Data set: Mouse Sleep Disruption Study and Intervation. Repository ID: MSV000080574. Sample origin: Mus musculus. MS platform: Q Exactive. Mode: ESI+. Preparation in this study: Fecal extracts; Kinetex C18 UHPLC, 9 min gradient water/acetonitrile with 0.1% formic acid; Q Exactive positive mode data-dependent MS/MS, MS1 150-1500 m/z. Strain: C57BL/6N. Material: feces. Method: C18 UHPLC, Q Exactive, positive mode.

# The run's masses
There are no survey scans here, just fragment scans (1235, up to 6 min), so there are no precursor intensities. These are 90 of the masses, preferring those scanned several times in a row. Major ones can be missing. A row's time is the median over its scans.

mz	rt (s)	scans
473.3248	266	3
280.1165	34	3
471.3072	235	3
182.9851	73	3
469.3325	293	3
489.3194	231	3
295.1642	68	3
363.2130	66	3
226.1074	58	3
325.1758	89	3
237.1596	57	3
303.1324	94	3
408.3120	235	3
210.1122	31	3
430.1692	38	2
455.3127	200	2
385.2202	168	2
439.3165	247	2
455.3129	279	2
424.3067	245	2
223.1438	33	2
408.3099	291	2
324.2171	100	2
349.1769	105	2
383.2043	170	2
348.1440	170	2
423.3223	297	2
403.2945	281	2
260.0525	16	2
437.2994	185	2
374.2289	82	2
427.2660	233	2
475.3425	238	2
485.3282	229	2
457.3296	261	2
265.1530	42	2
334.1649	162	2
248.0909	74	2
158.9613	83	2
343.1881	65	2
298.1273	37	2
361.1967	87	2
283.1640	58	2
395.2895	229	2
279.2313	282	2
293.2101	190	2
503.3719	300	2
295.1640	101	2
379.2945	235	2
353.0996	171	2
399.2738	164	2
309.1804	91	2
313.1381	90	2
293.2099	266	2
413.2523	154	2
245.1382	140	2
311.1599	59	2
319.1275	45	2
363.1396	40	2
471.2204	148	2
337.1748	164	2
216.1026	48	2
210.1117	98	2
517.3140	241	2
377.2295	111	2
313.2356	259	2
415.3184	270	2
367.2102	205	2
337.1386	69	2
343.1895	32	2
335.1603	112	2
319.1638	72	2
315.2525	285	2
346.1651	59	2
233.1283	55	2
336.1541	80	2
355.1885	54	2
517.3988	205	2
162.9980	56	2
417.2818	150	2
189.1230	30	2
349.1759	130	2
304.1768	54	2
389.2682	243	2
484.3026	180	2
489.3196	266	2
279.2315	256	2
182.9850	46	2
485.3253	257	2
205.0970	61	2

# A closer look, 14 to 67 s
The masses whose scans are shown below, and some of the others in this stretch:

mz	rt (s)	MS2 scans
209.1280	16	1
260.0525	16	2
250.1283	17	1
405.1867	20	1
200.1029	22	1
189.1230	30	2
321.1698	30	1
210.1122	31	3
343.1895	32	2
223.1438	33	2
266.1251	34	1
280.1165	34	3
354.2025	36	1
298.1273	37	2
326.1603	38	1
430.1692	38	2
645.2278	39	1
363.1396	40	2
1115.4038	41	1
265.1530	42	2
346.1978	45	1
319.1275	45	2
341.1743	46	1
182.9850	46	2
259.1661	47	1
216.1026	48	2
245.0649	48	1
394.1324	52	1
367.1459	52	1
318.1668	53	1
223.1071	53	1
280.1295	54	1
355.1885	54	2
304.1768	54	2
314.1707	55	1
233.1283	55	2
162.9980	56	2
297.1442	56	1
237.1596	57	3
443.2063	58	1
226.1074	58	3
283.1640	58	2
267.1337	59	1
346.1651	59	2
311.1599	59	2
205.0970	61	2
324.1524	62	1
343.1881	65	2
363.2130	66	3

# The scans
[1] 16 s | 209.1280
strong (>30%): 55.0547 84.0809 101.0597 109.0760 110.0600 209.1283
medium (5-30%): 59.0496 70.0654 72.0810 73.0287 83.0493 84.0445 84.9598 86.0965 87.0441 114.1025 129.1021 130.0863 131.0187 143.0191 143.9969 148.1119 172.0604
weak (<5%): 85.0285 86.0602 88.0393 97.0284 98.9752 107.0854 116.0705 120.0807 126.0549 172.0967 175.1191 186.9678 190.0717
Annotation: Ion formula C11H17N2O2+; adduct and structure open.

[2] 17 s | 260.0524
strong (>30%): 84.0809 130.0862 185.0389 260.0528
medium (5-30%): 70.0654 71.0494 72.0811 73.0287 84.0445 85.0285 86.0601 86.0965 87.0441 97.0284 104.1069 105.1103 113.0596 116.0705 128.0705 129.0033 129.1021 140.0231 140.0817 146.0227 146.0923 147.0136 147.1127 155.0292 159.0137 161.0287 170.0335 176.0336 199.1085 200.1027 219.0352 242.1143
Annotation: Likely formula C8H15NO6 ([M+K]+, ion C8H15KNO6+). Class: Organooxygen compounds. Another ion of the same compound would help confirm this.

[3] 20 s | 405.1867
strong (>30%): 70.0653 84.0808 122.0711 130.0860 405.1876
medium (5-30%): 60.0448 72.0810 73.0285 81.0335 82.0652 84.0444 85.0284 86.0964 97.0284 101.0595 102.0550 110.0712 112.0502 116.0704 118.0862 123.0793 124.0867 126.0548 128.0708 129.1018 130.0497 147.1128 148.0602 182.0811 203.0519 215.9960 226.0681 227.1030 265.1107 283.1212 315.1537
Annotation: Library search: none. Ranked ion formulas (unconfirmed): C18H25N6O5+ 0.12. Fragments with one fitting formula: 116.0704 C5H10NO2+, 102.0550 C4H8NO2+, 84.0808 C5H10N+, 84.0444 C4H6NO+, 70.0653 C4H8N+. Often a marker: 84.0808 (lysine or pipecolate immonium), 84.0444 (glutamate or glutamine fragment), 70.0653 (proline immonium); isomers are possible.

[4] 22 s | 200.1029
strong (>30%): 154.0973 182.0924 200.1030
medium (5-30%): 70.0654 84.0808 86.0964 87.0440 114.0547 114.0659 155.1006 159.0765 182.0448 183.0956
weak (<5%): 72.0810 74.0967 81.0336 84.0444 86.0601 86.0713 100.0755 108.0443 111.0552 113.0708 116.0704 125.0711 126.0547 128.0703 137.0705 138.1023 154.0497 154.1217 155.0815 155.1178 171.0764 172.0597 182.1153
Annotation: Likely formula C8H13N3O3 ([M+H]+, ion C8H14N3O3+).

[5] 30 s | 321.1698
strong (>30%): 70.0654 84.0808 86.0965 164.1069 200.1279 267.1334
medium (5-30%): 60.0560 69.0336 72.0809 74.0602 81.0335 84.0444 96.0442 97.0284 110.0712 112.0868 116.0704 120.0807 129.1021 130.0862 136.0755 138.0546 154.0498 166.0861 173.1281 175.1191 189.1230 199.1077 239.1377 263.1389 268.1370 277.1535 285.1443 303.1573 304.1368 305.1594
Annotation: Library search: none. No formula scored well. Fragments with one fitting formula: 116.0704 C5H10NO2+, 86.0965 C5H12N+, 84.0808 C5H10N+, 72.0809 C4H10N+, 70.0654 C4H8N+. Often a marker: 86.0965 (leucine or isoleucine immonium), 84.0808 (lysine or pipecolate immonium), 70.0654 (proline immonium); isomers are possible.

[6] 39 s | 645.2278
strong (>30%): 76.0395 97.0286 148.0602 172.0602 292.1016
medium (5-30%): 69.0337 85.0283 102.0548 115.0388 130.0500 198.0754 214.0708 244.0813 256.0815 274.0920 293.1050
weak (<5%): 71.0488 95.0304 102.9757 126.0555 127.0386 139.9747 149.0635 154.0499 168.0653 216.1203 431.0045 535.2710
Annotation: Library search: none. Ranked ion formulas (unconfirmed): C31H37N2O13+ 0.10. Fragments with one fitting formula: 130.0500 C5H8NO3+, 115.0388 C5H7O3+, 97.0286 C5H5O2+, 76.0395 C2H6NO2+, 69.0337 C4H5O+.

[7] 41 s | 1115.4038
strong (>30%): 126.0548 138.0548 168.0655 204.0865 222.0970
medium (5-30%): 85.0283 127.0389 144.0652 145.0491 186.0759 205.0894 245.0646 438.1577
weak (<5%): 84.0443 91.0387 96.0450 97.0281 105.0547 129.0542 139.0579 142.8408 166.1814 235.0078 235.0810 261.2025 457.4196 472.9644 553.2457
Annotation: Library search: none. No formula scored well. Fragments with one fitting formula: 144.0652 C6H10NO3+, 85.0283 C4H5O2+.

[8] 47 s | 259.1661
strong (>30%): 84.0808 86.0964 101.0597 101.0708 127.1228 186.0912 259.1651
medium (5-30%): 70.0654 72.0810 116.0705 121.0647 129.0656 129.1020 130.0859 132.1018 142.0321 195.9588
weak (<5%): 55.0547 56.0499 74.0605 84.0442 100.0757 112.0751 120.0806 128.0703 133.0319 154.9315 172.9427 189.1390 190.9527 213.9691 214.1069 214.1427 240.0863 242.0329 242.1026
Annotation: Likely formula C12H22N2O4 ([M+H]+, ion C12H23N2O4+). Class: Carboxylic acids and derivatives.

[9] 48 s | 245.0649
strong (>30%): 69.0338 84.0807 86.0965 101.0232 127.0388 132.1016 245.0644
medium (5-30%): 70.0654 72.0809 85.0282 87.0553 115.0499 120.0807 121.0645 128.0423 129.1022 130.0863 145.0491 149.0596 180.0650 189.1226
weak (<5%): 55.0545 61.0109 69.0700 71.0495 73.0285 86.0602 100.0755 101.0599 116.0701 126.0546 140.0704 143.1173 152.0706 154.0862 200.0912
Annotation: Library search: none. No formula scored well. Losses from the precursor: C6H8O6 to 69.0338. Fragments with one fitting formula: 115.0499 C4H7N2O2+, 101.0232 C4H5O3+, 85.0282 C4H5O2+, 70.0654 C4H8N+, 69.0338 C4H5O+. Often a marker: 70.0654 (proline immonium); isomers are possible.

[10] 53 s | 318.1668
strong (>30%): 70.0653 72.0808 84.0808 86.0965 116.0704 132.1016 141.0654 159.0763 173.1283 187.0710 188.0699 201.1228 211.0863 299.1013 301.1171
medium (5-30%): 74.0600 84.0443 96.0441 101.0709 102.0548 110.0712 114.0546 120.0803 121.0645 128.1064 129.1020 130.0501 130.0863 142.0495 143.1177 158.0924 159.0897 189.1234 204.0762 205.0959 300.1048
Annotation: Assigned ions: 187.0710 C7H11N2O4+, 173.1283 C8H17N2O2+, 159.0763 C6H11N2O3+, 141.0654 C6H9N2O2+, 86.0965 C5H12N+, 84.0808 C5H10N+. Likely formula C13H23N3O6 ([M+H]+, ion C13H24N3O6+).

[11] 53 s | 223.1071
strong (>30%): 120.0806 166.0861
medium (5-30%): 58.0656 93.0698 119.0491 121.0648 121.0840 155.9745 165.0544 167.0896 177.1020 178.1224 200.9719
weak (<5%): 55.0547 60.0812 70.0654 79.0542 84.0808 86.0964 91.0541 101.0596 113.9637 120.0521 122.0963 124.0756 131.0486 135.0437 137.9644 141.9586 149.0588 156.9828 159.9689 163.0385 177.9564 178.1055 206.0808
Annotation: Assigned product ions: 177.1020 C10H13N2O+, 166.0861 C9H12NO2+, 120.0806 C8H10N+. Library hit: Glycyl-L-phenylalanine; C11H14N2O3; [M+H]+; NCC(=O)NC(Cc1ccccc1)C(=O)O. Compound class: Carboxylic acids and derivatives.

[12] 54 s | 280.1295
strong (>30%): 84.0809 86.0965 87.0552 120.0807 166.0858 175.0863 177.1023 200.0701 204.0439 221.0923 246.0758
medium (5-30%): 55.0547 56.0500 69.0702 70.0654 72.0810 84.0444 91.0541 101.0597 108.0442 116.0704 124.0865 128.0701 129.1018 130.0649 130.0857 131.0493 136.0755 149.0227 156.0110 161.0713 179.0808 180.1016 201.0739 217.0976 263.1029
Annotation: Peaks explained: 200.0701 C12H10NO2+, 120.0807 C8H10N+, 84.0809 C5H10N+. Formula C13H17N3O4, ion [M+H]+. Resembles asparaginyl-phenylalanine (NC(=O)CC(N)C(=O)NC(Cc1ccccc1)C(=O)O) but not peak for peak; possibly an isomer. Compound class: Carboxylic acids and derivatives.

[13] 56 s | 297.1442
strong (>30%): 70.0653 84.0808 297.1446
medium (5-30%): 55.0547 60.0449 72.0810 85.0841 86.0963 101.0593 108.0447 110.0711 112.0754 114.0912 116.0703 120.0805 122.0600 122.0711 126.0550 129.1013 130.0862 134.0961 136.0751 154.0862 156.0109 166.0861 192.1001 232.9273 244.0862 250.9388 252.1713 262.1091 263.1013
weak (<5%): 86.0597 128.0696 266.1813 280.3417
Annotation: Ion formula C14H21N2O5+; adduct and structure open.

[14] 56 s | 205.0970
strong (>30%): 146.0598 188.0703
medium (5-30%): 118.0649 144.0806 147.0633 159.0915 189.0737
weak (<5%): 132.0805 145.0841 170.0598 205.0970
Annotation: Fragment formulas: 188.0703 C11H10NO2+, 159.0915 C10H11N2+, 146.0598 C9H8NO+, 144.0806 C10H10N+, 132.0805 C9H10N+, 118.0649 C8H8N+. [M+H]+, C11H12N2O2, C(N)(Cc1c[nH]c2ccccc12)C(=O)O, Tryptophan [level 2] The isomer O=C(O)CNCc1c[nH]c2ccccc12 fits about as well. Class: Organoheterocyclic compounds > Indoles and derivatives.

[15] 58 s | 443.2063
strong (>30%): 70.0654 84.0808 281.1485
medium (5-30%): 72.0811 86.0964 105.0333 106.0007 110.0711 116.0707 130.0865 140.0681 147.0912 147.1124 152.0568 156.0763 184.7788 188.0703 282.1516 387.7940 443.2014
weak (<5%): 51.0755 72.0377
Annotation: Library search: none. No formula scored well. Fragments with one fitting formula: 116.0707 C5H10NO2+, 86.0964 C5H12N+, 84.0808 C5H10N+, 72.0811 C4H10N+, 70.0654 C4H8N+. Often a marker: 86.0964 (leucine or isoleucine immonium), 84.0808 (lysine or pipecolate immonium), 70.0654 (proline immonium); isomers are possible.

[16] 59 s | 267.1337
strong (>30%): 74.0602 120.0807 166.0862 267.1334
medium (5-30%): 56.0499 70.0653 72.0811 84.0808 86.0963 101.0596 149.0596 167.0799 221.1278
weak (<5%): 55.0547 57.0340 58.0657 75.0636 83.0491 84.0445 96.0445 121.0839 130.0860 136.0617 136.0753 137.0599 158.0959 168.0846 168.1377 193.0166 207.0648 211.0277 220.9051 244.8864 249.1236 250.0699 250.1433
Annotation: Neutral formula C13H18N2O4 ([M+H]+); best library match H-Thr-Phe-OH, SMILES CC(O)C(N)C(=O)NC(Cc1ccccc1)C(=O)O. (Carboxylic acids and derivatives)

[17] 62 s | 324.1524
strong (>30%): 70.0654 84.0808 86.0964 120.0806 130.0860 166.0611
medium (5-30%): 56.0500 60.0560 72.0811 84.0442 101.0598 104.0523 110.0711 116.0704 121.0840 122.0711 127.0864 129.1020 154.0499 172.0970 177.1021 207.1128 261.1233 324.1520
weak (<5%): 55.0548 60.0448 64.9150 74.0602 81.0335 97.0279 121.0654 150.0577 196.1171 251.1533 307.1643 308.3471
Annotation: Likely formula C15H21N3O5 ([M+H]+, ion C15H22N3O5+).
Chance of each structure for C15H21N3O5 [M+H]+: Gly-Phe-Thr, CC(O)C(NC(=O)C(Cc1ccccc1)NC(=O)CN)C(=O)O, p=10%; none of these, p=90%

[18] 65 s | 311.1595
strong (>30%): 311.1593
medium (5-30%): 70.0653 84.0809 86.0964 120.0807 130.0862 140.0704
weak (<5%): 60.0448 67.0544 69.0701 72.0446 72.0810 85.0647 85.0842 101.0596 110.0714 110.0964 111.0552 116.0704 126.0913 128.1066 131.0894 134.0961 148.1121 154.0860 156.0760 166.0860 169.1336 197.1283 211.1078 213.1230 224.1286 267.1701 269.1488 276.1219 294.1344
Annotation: Likely formula C15H22N2O5 ([M+H]+, ion C15H23N2O5+). Class: Carboxylic acids and derivatives.
Chance of each structure for C15H22N2O5 [M+H]+: COc1cn(CCCCC(NC(C)=O)C(=O)O)c(C)cc1=O (in silico), p=7%; CCc1c(O)c(=O)ccn1CCCCC(NC(C)=O)C(=O)O (in silico), p=3%; none of these, p=90%

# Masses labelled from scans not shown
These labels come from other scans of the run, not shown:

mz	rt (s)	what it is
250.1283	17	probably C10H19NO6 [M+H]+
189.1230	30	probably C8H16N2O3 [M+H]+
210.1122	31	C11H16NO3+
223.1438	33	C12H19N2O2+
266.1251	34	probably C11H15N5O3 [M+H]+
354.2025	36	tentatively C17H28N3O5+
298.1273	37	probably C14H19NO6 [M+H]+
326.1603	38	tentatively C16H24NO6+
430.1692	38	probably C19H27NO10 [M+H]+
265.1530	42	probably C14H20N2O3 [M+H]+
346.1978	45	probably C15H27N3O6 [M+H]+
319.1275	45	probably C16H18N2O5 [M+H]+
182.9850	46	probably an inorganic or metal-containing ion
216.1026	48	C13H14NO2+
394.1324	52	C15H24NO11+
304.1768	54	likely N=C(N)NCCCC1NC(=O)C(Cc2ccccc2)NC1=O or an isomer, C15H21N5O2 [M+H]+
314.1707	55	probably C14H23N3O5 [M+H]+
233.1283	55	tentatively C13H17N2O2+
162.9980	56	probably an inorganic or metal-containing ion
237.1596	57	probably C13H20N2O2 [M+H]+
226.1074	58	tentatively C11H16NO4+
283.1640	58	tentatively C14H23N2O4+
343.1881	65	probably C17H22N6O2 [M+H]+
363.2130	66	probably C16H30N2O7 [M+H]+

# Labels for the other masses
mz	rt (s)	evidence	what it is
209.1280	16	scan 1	C11H17N2O2+
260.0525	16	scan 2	probably C8H15NO6 [M+K]+
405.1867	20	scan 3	no label
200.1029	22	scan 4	probably C8H13N3O3 [M+H]+
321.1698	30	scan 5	no label
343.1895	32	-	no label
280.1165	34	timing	probably [M+H-H2O]+ of the molecule that gives 298.1273 (C14H19NO6)
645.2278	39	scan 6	no label
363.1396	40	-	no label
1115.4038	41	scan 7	no label
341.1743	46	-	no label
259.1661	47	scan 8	probably C12H22N2O4 [M+H]+
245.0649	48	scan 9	no label
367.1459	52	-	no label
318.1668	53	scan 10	probably C13H23N3O6 [M+H]+
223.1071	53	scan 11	putatively Glycyl-L-phenylalanine, C11H14N2O3 [M+H]+
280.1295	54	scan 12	tentatively asparaginyl-phenylalanine or an isomer, C13H17N3O4 [M+H]+
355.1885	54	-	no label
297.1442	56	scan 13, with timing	probably [M+H-NH3]+ of the molecule that gives 314.1707 (C14H23N3O5)
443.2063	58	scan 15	no label
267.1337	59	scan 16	putatively H-Thr-Phe-OH, C13H18N2O4 [M+H]+
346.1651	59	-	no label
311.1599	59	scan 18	probably C15H22N2O5 [M+H]+
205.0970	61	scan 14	putatively Tryptophan or an isomer, C11H12N2O2 [M+H]+
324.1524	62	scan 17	probably C15H21N3O5 [M+H]+

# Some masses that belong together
- At 37 s, 2 masses probably come from one molecule, C14H19NO6: 298.1273 [M+H]+ and 280.1165 [M+H-H2O]+.
- At 55 s, 2 masses probably come from one molecule, C14H23N3O5: 314.1707 [M+H]+ and 297.1442 [M+H-NH3]+.